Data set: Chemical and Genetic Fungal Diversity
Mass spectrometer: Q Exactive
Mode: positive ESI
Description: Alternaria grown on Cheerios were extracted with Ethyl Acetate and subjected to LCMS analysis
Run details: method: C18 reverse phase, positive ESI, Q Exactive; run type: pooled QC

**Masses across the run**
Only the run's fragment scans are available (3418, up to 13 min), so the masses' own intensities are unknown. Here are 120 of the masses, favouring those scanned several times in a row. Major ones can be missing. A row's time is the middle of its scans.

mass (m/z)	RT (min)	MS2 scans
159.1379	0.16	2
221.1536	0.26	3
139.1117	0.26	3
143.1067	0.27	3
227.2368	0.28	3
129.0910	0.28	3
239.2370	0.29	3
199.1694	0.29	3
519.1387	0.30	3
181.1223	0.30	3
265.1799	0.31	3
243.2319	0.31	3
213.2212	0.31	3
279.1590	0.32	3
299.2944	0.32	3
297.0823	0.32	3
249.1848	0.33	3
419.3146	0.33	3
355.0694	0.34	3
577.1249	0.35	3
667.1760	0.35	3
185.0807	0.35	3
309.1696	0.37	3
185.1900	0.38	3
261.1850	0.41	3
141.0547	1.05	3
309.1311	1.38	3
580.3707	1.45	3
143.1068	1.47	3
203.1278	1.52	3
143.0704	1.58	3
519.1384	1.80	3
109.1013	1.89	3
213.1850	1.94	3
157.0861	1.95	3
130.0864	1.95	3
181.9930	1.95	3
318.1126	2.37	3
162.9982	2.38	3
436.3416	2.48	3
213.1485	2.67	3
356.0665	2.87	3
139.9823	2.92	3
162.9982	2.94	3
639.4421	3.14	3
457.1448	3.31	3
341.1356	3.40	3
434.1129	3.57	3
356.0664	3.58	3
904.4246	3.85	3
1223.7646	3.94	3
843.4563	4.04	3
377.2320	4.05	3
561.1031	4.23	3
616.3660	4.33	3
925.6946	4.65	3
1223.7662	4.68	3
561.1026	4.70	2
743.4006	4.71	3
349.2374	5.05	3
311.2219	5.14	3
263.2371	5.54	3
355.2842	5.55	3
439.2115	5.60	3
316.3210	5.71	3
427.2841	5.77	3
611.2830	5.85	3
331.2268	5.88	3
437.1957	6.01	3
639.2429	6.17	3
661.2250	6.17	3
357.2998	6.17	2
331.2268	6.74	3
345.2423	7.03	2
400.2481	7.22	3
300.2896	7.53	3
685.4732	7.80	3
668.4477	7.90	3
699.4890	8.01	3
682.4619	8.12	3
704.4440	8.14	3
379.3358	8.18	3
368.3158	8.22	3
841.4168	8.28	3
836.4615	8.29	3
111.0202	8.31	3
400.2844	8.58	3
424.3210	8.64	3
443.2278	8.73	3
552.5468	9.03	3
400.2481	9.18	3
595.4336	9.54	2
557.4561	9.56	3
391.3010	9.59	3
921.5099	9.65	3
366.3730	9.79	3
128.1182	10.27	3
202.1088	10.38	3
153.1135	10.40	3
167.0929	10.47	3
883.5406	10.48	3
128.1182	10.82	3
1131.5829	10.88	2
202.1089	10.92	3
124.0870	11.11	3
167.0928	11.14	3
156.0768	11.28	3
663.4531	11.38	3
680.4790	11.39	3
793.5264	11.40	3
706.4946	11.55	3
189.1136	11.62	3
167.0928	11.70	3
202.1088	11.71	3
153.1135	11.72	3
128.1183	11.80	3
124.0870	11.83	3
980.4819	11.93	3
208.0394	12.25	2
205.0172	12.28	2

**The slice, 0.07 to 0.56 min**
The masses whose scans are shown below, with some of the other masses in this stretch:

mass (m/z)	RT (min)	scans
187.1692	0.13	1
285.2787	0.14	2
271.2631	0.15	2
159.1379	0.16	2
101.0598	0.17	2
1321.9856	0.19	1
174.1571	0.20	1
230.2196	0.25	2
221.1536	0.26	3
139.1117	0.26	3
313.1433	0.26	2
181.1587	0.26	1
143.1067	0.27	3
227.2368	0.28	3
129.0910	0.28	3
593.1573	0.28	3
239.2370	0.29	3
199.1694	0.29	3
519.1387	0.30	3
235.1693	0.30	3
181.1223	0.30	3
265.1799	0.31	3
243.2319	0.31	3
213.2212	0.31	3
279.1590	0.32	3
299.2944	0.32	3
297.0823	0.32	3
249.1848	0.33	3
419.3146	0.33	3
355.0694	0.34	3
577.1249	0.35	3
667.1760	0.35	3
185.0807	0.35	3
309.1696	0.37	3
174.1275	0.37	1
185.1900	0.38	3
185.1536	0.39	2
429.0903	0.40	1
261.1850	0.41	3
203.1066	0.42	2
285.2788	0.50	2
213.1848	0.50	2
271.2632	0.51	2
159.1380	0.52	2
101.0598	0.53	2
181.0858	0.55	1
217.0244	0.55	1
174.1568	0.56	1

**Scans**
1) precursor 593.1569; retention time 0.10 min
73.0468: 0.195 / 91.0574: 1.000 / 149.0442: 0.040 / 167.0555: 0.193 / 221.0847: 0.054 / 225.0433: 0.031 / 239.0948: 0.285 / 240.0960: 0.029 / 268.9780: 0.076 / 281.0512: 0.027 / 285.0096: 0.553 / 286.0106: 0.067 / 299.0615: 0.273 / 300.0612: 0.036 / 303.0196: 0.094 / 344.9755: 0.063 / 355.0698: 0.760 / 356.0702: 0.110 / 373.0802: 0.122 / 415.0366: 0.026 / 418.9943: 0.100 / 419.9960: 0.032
Reads as siloxane background ion. Confidence 0.95.

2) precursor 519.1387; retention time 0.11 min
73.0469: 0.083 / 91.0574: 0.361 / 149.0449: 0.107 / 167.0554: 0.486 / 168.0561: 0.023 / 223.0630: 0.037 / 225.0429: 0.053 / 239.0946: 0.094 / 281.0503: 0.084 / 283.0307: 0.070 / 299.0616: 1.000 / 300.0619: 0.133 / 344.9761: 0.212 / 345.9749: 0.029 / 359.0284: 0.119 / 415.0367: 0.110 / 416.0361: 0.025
Reads as siloxane background ion. Confidence 0.95.

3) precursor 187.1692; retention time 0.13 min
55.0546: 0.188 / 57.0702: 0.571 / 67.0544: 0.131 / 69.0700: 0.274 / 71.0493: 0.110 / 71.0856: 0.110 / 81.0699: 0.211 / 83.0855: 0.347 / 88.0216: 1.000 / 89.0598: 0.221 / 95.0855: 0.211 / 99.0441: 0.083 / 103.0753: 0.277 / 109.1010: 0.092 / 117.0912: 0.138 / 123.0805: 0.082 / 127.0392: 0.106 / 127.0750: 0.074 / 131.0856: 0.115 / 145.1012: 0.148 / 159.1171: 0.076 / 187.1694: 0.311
Ion formula C11H23O2+; adduct and structure open. Confidence 1.00.
Assigned peaks: 187.1694 C11H23O2+ precursor; 117.0912 C6H13O2+ loss of C5H10; 109.1010 C8H13+; 103.0753 C5H11O2+ loss of C6H12; 95.0855 C7H11+; 83.0855 C6H11+; 81.0699 C6H9+; 71.0856 C5H11+; 71.0493 C4H7O+; 69.0700 C5H9+; 67.0544 C5H7+; 57.0702 C4H9+; 55.0546 C4H7+

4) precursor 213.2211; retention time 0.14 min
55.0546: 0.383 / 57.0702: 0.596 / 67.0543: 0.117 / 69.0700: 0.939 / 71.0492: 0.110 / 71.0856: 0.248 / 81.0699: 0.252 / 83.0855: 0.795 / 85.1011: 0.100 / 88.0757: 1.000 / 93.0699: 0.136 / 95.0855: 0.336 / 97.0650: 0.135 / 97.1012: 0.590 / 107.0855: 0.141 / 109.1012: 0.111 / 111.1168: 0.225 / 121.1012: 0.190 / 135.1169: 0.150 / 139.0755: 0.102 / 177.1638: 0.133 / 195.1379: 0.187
C14H29O+; most likely C14H28O as [M+H]+. No structure assigned. Confidence 0.89. Likely class: Fatty Acyls.
Assigned peaks: 111.1168 C8H15+; 109.1012 C8H13+; 97.1012 C7H13+; 95.0855 C7H11+; 85.1011 C6H13+; 83.0855 C6H11+; 81.0699 C6H9+; 71.0856 C5H11+; 71.0492 C4H7O+; 69.0700 C5H9+; 67.0543 C5H7+; 57.0702 C4H9+; 55.0546 C4H7+

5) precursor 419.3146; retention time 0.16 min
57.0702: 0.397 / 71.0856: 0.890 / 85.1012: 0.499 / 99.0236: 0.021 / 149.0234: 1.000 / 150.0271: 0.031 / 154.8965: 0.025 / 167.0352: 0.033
C26H43O4+; most likely C26H42O4 as [M+H]+. No structure assigned. Confidence 0.99. Likely class: Benzene and substituted derivatives.
Assigned peaks: 149.0234 C8H5O3+; 85.1012 C6H13+; 71.0856 C5H11+; 57.0702 C4H9+

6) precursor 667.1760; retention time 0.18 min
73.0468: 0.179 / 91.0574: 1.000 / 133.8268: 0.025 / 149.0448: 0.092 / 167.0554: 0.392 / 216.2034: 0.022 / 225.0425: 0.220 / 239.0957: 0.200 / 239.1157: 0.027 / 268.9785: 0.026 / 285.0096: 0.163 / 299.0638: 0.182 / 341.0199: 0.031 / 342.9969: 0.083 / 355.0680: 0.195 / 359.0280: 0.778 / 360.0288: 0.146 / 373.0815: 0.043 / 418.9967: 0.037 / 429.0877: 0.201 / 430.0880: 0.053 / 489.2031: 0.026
Reads as siloxane background ion. Confidence 0.95.

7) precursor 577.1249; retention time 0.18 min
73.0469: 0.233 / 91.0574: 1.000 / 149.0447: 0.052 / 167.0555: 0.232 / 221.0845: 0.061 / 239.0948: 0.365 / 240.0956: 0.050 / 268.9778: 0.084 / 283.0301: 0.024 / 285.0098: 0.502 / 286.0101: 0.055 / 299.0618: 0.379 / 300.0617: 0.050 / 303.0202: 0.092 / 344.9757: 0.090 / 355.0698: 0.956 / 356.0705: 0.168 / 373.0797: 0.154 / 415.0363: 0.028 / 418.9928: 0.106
Reads as siloxane background ion. Confidence 0.95.

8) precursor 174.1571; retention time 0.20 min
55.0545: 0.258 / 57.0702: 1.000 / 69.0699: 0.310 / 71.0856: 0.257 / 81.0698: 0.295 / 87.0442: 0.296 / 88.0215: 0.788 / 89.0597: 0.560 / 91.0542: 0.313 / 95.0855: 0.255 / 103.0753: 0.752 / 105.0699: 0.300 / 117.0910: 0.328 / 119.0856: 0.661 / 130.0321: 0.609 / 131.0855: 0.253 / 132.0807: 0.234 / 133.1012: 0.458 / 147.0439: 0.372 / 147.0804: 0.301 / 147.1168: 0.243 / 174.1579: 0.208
No confident match or formula.

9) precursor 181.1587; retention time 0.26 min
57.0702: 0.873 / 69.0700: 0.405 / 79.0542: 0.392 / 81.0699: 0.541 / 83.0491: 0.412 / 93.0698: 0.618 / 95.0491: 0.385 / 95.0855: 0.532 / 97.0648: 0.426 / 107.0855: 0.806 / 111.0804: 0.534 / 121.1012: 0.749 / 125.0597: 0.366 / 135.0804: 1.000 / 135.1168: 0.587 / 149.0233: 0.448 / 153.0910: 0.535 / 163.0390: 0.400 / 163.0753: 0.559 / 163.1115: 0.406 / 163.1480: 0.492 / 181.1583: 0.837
Ion formula C12H21O+; adduct and structure open. Confidence 1.00.
Assigned peaks: 181.1583 C12H21O+ precursor; 163.1480 C12H19+ loss of H2O; 135.1168 C10H15+ loss of C2H6O; 111.0804 C7H11O+ loss of C5H10; 107.0855 C8H11+ loss of C4H10O; 97.0648 C6H9O+ loss of C6H12; 95.0855 C7H11+ loss of C5H10O; 95.0491 C6H7O+ loss of C6H14; 93.0698 C7H9+ loss of C5H12O; 83.0491 C5H7O+ loss of C7H14; 81.0699 C6H9+; 79.0542 C6H7+; 69.0700 C5H9+; 57.0702 C4H9+

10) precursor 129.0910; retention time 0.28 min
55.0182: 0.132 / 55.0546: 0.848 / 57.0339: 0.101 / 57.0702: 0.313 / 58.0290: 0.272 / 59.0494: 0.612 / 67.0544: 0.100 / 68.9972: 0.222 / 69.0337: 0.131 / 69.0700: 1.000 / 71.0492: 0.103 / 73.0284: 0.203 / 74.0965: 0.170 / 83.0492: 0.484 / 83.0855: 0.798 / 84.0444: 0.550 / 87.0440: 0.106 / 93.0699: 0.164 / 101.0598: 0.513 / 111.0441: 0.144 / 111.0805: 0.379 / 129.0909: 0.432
C7H13O2+; most likely C7H12O2 as [M+H]+. No structure assigned. Confidence 0.88.
Assigned peaks: 129.0909 C7H13O2+ precursor; 111.0805 C7H11O+ loss of H2O; 101.0598 C5H9O2+ loss of C2H4; 93.0699 C7H9+ loss of 2 H2O; 87.0440 C4H7O2+ loss of C3H6; 83.0855 C6H11+ loss of CH2O2; 83.0492 C5H7O+ loss of C2H6O; 73.0284 C3H5O2+ loss of C4H8; 71.0492 C4H7O+ loss of C3H6O; 69.0700 C5H9+ loss of C2H4O2; 69.0337 C4H5O+ loss of C3H8O; 67.0544 C5H7+ loss of C2H6O2; 59.0494 C3H7O+ loss of C4H6O; 57.0702 C4H9+ loss of C3H4O2; 57.0339 C3H5O+ loss of C4H8O; 55.0546 C4H7+ loss of C3H6O2; 55.0182 C3H3O+ loss of C4H10O

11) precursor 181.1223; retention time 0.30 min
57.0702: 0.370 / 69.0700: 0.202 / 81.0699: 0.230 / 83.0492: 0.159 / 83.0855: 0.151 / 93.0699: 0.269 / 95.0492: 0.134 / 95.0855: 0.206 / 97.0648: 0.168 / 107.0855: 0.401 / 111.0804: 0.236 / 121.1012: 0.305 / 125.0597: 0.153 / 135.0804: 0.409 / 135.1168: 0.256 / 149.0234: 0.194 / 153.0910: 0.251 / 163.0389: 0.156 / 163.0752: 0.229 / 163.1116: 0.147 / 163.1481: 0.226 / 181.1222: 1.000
Ion formula C11H17O2+; adduct and structure open. Confidence 1.00.
Assigned peaks: 181.1222 C11H17O2+ precursor; 163.1116 C11H15O+ loss of H2O; 153.0910 C9H13O2+ loss of C2H4; 135.1168 C10H15+ loss of CH2O2; 135.0804 C9H11O+ loss of C2H6O; 125.0597 C7H9O2+ loss of C4H8; 111.0804 C7H11O+ loss of C4H6O; 107.0855 C8H11+ loss of C3H6O2; 97.0648 C6H9O+ loss of C5H8O; 95.0855 C7H11+ loss of C4H6O2; 95.0492 C6H7O+ loss of C5H10O; 93.0699 C7H9+ loss of C4H8O2; 83.0855 C6H11+ loss of C5H6O2; 83.0492 C5H7O+ loss of C6H10O; 81.0699 C6H9+; 69.0700 C5H9+; 57.0702 C4H9+

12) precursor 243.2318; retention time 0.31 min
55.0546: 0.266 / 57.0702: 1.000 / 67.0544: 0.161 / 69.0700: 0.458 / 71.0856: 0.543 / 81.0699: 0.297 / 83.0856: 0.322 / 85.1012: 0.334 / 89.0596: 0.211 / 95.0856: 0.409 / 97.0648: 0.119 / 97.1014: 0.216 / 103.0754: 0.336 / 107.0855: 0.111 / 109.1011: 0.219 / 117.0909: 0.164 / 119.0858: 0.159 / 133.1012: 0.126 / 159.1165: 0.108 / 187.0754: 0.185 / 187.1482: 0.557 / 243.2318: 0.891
Tentatively Pentadecanoic acid, CCCCCCCCCCCCCCC(=O)O or a related isomer (C15H30O2, [M+H]+). Confidence 0.62.
Structure candidates for C15H30O2 [M+H]+, most likely first: 17% Pentadecanoic acid, CCCCCCCCCCCCCCC(=O)O; 83% something else
Assigned peaks: 243.2318 C15H31O2+ precursor; 117.0909 C6H13O2+; 109.1011 C8H13+; 107.0855 C8H11+; 103.0754 C5H11O2+; 97.1014 C7H13+; 97.0648 C6H9O+; 95.0856 C7H11+; 85.1012 C6H13+; 83.0856 C6H11+; 81.0699 C6H9+; 71.0856 C5H11+; 69.0700 C5H9+; 67.0544 C5H7+; 57.0702 C4H9+; 55.0546 C4H7+

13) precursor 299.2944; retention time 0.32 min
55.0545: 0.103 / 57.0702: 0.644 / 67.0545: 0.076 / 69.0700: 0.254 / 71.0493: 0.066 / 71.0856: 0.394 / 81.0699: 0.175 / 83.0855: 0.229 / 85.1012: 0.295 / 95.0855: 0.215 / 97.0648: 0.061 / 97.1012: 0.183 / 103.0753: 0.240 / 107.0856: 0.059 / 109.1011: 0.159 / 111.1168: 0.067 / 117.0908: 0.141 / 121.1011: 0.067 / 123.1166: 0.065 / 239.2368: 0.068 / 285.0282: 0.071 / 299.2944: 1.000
C19H39O2+; most likely C19H38O2 as [M+H]+. No structure assigned. Confidence 0.95. Likely class: Fatty Acyls.
Assigned peaks: 299.2944 C19H39O2+ precursor; 239.2368 C16H31O+ loss of C3H8O; 123.1166 C9H15+; 117.0908 C6H13O2+; 111.1168 C8H15+; 109.1011 C8H13+; 107.0856 C8H11+; 103.0753 C5H11O2+; 97.1012 C7H13+; 97.0648 C6H9O+; 95.0855 C7H11+; 85.1012 C6H13+; 83.0855 C6H11+; 81.0699 C6H9+; 71.0856 C5H11+; 71.0493 C4H7O+; 69.0700 C5H9+; 67.0545 C5H7+; 57.0702 C4H9+; 55.0545 C4H7+

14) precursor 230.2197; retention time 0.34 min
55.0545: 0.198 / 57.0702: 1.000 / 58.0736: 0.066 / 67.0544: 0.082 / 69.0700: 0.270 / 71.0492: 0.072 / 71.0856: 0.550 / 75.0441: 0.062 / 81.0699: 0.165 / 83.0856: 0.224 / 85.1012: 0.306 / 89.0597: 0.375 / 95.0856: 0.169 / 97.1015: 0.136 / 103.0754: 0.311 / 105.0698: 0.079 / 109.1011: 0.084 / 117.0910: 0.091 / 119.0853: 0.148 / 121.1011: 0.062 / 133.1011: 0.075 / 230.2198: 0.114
C14H29O2+; most likely C14H28O2 as [M+H]+. No structure assigned. What was isolated is the M+1 isotope of that ion. Confidence 0.91.

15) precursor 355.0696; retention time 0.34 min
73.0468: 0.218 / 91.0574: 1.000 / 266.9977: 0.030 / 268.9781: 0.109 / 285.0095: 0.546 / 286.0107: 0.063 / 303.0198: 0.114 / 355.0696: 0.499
Reads as siloxane background ion. Confidence 0.95.

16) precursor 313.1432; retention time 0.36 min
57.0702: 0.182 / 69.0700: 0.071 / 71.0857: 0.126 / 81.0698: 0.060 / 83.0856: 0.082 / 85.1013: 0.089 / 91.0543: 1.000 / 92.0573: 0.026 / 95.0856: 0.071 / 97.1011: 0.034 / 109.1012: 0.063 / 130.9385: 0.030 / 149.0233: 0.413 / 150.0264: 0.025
Ion formula C19H21O4+; adduct and structure open. Confidence 1.00. Likely class: Benzene and substituted derivatives.
Assigned peaks: 149.0233 C8H5O3+; 109.1012 C8H13+; 95.0856 C7H11+; 91.0543 C7H7+; 85.1013 C6H13+; 83.0856 C6H11+; 81.0698 C6H9+; 71.0857 C5H11+; 69.0700 C5H9+; 57.0702 C4H9+

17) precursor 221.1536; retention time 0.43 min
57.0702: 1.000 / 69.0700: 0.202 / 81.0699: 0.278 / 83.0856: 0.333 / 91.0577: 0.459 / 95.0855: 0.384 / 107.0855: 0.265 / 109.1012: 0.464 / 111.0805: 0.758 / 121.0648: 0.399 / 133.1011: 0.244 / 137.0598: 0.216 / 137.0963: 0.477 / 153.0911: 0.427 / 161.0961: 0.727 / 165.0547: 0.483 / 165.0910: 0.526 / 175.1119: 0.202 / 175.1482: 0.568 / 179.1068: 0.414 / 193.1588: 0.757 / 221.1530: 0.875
Ion formula C14H21O2+; adduct and structure open. Confidence 1.00.
Assigned peaks: 221.1530 C14H21O2+ precursor; 193.1588 C13H21O+ loss of CO; 179.1068 C11H15O2+ loss of C3H6; 175.1482 C13H19+ loss of CH2O2; 175.1119 C12H15O+ loss of C2H6O; 165.0910 C10H13O2+ loss of C4H8; 161.0961 C11H13O+ loss of C3H8O; 153.0911 C9H13O2+ loss of C5H8; 137.0963 C9H13O+ loss of C5H8O; 137.0598 C8H9O2+ loss of C6H12; 133.1011 C10H13+ loss of C4H8O2; 121.0648 C8H9O+; 111.0805 C7H11O+; 109.1012 C8H13+; 107.0855 C8H11+; 95.0855 C7H11+; 83.0856 C6H11+; 81.0699 C6H9+; 69.0700 C5H9+; 57.0702 C4H9+

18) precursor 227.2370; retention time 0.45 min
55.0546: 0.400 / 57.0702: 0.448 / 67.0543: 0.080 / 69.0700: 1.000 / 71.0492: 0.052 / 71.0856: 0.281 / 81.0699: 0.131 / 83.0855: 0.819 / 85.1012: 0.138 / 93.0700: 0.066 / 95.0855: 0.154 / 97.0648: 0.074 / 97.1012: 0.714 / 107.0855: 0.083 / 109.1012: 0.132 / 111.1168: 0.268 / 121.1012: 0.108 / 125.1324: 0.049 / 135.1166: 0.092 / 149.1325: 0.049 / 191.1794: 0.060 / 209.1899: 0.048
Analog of FA 16:1; mass difference -27.9949, -CO. That gives C15H30O ([M+H]+). Treat the relationship as a lead only.
Assigned peaks: 125.1324 C9H17+; 111.1168 C8H15+; 109.1012 C8H13+; 97.1012 C7H13+; 95.0855 C7H11+; 85.1012 C6H13+; 83.0855 C6H11+; 81.0699 C6H9+; 71.0856 C5H11+; 71.0492 C4H7O+; 69.0700 C5H9+; 67.0543 C5H7+; 57.0702 C4H9+; 55.0546 C4H7+

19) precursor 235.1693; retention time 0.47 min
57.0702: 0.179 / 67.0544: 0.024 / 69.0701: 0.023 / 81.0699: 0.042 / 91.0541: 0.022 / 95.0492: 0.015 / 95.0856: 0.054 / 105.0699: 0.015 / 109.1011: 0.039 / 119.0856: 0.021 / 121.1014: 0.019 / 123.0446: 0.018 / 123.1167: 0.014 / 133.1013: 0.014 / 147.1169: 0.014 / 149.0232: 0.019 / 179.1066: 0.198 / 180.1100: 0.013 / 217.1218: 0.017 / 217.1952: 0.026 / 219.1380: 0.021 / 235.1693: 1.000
Ion formula C15H23O2+; adduct and structure open. Confidence 1.00.
Assigned peaks: 235.1693 C15H23O2+ precursor; 219.1380 C14H19O2+ loss of CH4; 179.1066 C11H15O2+ loss of C4H8; 147.1169 C11H15+ loss of C4H8O2; 133.1013 C10H13+; 123.1167 C9H15+; 123.0446 C7H7O2+; 119.0856 C9H11+; 109.1011 C8H13+; 105.0699 C8H9+; 95.0856 C7H11+; 95.0492 C6H7O+; 91.0541 C7H7+; 81.0699 C6H9+; 69.0701 C5H9+; 67.0544 C5H7+; 57.0702 C4H9+

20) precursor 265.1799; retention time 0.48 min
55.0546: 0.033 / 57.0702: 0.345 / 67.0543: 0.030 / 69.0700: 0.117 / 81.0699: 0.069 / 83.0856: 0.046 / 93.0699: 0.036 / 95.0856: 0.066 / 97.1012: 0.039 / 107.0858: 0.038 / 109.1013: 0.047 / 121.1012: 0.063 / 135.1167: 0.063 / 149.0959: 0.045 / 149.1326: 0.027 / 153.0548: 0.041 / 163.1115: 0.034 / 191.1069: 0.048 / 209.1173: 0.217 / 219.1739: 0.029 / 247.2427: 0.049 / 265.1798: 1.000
Ion formula C16H25O3+; adduct and structure open. Confidence 1.00.
Assigned peaks: 265.1798 C16H25O3+ precursor; 219.1739 C15H23O+ loss of CH2O2; 209.1173 C12H17O3+ loss of C4H8; 191.1069 C12H15O2+ loss of C4H10O; 163.1115 C11H15O+; 153.0548 C8H9O3+; 149.1326 C11H17+; 149.0959 C10H13O+; 135.1167 C10H15+; 109.1013 C8H13+; 107.0858 C8H11+; 97.1012 C7H13+; 95.0856 C7H11+; 93.0699 C7H9+; 83.0856 C6H11+; 81.0699 C6H9+; 69.0700 C5H9+; 67.0543 C5H7+; 57.0702 C4H9+; 55.0546 C4H7+

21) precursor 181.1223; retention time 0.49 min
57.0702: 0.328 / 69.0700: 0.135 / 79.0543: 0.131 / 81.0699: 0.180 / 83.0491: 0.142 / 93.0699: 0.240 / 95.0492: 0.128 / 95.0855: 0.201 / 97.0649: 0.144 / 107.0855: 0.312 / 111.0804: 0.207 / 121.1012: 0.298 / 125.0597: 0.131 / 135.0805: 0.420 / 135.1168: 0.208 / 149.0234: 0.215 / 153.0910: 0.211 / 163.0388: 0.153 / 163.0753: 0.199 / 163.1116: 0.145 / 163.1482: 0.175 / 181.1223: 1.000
Ion formula C11H17O2+; adduct and structure open. Confidence 1.00.
Assigned peaks: 181.1223 C11H17O2+ precursor; 163.1116 C11H15O+ loss of H2O; 153.0910 C9H13O2+ loss of C2H4; 135.1168 C10H15+ loss of CH2O2; 135.0805 C9H11O+ loss of C2H6O; 125.0597 C7H9O2+ loss of C4H8; 111.0804 C7H11O+ loss of C4H6O; 107.0855 C8H11+ loss of C3H6O2; 97.0649 C6H9O+ loss of C5H8O; 95.0855 C7H11+ loss of C4H6O2; 95.0492 C6H7O+ loss of C5H10O; 93.0699 C7H9+ loss of C4H8O2; 83.0491 C5H7O+ loss of C6H10O; 81.0699 C6H9+; 79.0543 C6H7+; 69.0700 C5H9+; 57.0702 C4H9+

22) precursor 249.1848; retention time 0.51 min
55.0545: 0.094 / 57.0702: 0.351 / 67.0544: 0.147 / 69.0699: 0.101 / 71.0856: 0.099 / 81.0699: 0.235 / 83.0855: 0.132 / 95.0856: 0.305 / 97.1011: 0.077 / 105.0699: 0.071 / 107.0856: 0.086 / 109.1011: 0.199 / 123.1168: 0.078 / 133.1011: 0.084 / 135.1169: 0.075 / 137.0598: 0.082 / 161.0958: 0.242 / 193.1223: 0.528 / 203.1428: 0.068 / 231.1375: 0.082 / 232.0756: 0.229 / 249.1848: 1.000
C16H25O2+; most likely C16H24O2 as [M+H]+. No structure assigned. Confidence 0.84.
Structure candidates for C16H24O2 [M+H]+, most likely first: 22% 3',5'-Bis(tert-butyl)-4'-hydroxyacetophenone, CC(=O)c1cc(C(C)(C)C)c(O)c(C(C)(C)C)c1; 5% 1-(3,5-ditert-butyl-2-hydroxyphenyl)ethanone, CC(=O)c1cc(C(C)(C)C)cc(C(C)(C)C)c1O; 73% something else
Assigned peaks: 249.1848 C16H25O2+ precursor; 203.1428 C14H19O+ loss of C2H6O; 193.1223 C12H17O2+ loss of C4H8; 161.0958 C11H13O+ loss of C5H12O; 137.0598 C8H9O2+; 135.1169 C10H15+; 133.1011 C10H13+; 123.1168 C9H15+; 109.1011 C8H13+; 107.0856 C8H11+; 105.0699 C8H9+; 97.1011 C7H13+; 95.0856 C7H11+; 83.0855 C6H11+; 81.0699 C6H9+; 71.0856 C5H11+; 69.0699 C5H9+; 67.0544 C5H7+; 57.0702 C4H9+; 55.0545 C4H7+

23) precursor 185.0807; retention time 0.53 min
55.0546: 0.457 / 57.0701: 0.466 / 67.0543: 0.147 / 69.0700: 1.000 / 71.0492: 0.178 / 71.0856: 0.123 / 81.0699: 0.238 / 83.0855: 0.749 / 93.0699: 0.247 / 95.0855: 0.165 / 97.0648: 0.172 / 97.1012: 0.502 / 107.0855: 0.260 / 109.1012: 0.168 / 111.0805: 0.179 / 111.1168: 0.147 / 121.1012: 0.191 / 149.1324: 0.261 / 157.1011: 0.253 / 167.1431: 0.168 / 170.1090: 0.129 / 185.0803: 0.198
C9H13O4+; most likely C9H12O4 as [M+H]+. No structure assigned. Confidence 0.87.
Assigned peaks: 185.0803 C9H13O4+ precursor; 111.0805 C7H11O+ loss of C2H2O3; 107.0855 C8H11+ loss of CH2O4; 97.1012 C7H13+ loss of C2O4; 97.0648 C6H9O+ loss of C3H4O3; 95.0855 C7H11+ loss of C2H2O4; 93.0699 C7H9+ loss of C2H4O4; 83.0855 C6H11+; 81.0699 C6H9+; 71.0856 C5H11+; 71.0492 C4H7O+; 69.0700 C5H9+; 67.0543 C5H7+; 57.0701 C4H9+; 55.0546 C4H7+

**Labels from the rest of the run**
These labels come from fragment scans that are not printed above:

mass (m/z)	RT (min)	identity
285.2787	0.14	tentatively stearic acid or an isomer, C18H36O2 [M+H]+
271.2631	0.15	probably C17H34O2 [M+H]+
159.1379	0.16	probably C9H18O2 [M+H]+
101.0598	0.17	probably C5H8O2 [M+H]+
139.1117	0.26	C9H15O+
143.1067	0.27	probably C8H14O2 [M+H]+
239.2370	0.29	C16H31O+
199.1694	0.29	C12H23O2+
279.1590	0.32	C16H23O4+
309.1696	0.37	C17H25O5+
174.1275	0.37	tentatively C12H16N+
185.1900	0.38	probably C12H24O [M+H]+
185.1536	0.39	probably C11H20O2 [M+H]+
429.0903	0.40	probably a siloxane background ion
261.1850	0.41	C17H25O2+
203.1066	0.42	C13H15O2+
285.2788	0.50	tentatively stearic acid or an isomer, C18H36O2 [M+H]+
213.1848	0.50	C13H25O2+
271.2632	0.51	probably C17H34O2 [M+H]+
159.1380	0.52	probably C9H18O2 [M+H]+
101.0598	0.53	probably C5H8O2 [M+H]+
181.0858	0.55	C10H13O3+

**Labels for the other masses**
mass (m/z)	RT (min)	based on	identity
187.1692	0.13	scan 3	C11H23O2+
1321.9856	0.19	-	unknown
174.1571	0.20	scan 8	unknown
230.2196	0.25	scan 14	perhaps an isotope peak of C14H29O2+
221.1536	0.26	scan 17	C14H21O2+
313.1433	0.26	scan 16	C19H21O4+
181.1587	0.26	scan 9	C12H21O+
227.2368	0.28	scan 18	probably C15H30O [M+H]+
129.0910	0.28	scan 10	probably C7H12O2 [M+H]+
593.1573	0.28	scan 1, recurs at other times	probably a siloxane background ion (perhaps background, or a peak's tail)
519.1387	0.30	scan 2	probably a siloxane background ion
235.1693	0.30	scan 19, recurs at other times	C15H23O2+ (perhaps background, or a peak's tail)
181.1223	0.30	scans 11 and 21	C11H17O2+
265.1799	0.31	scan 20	C16H25O3+
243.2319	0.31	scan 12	tentatively Pentadecanoic acid or an isomer, C15H30O2 [M+H]+
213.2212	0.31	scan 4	probably C14H28O [M+H]+
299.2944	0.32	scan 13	probably C19H38O2 [M+H]+
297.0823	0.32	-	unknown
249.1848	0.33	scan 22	probably C16H24O2 [M+H]+
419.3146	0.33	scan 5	probably C26H42O4 [M+H]+
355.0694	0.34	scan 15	probably a siloxane background ion
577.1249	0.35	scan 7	probably a siloxane background ion
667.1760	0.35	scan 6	probably a siloxane background ion
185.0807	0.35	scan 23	probably C9H12O4 [M+H]+
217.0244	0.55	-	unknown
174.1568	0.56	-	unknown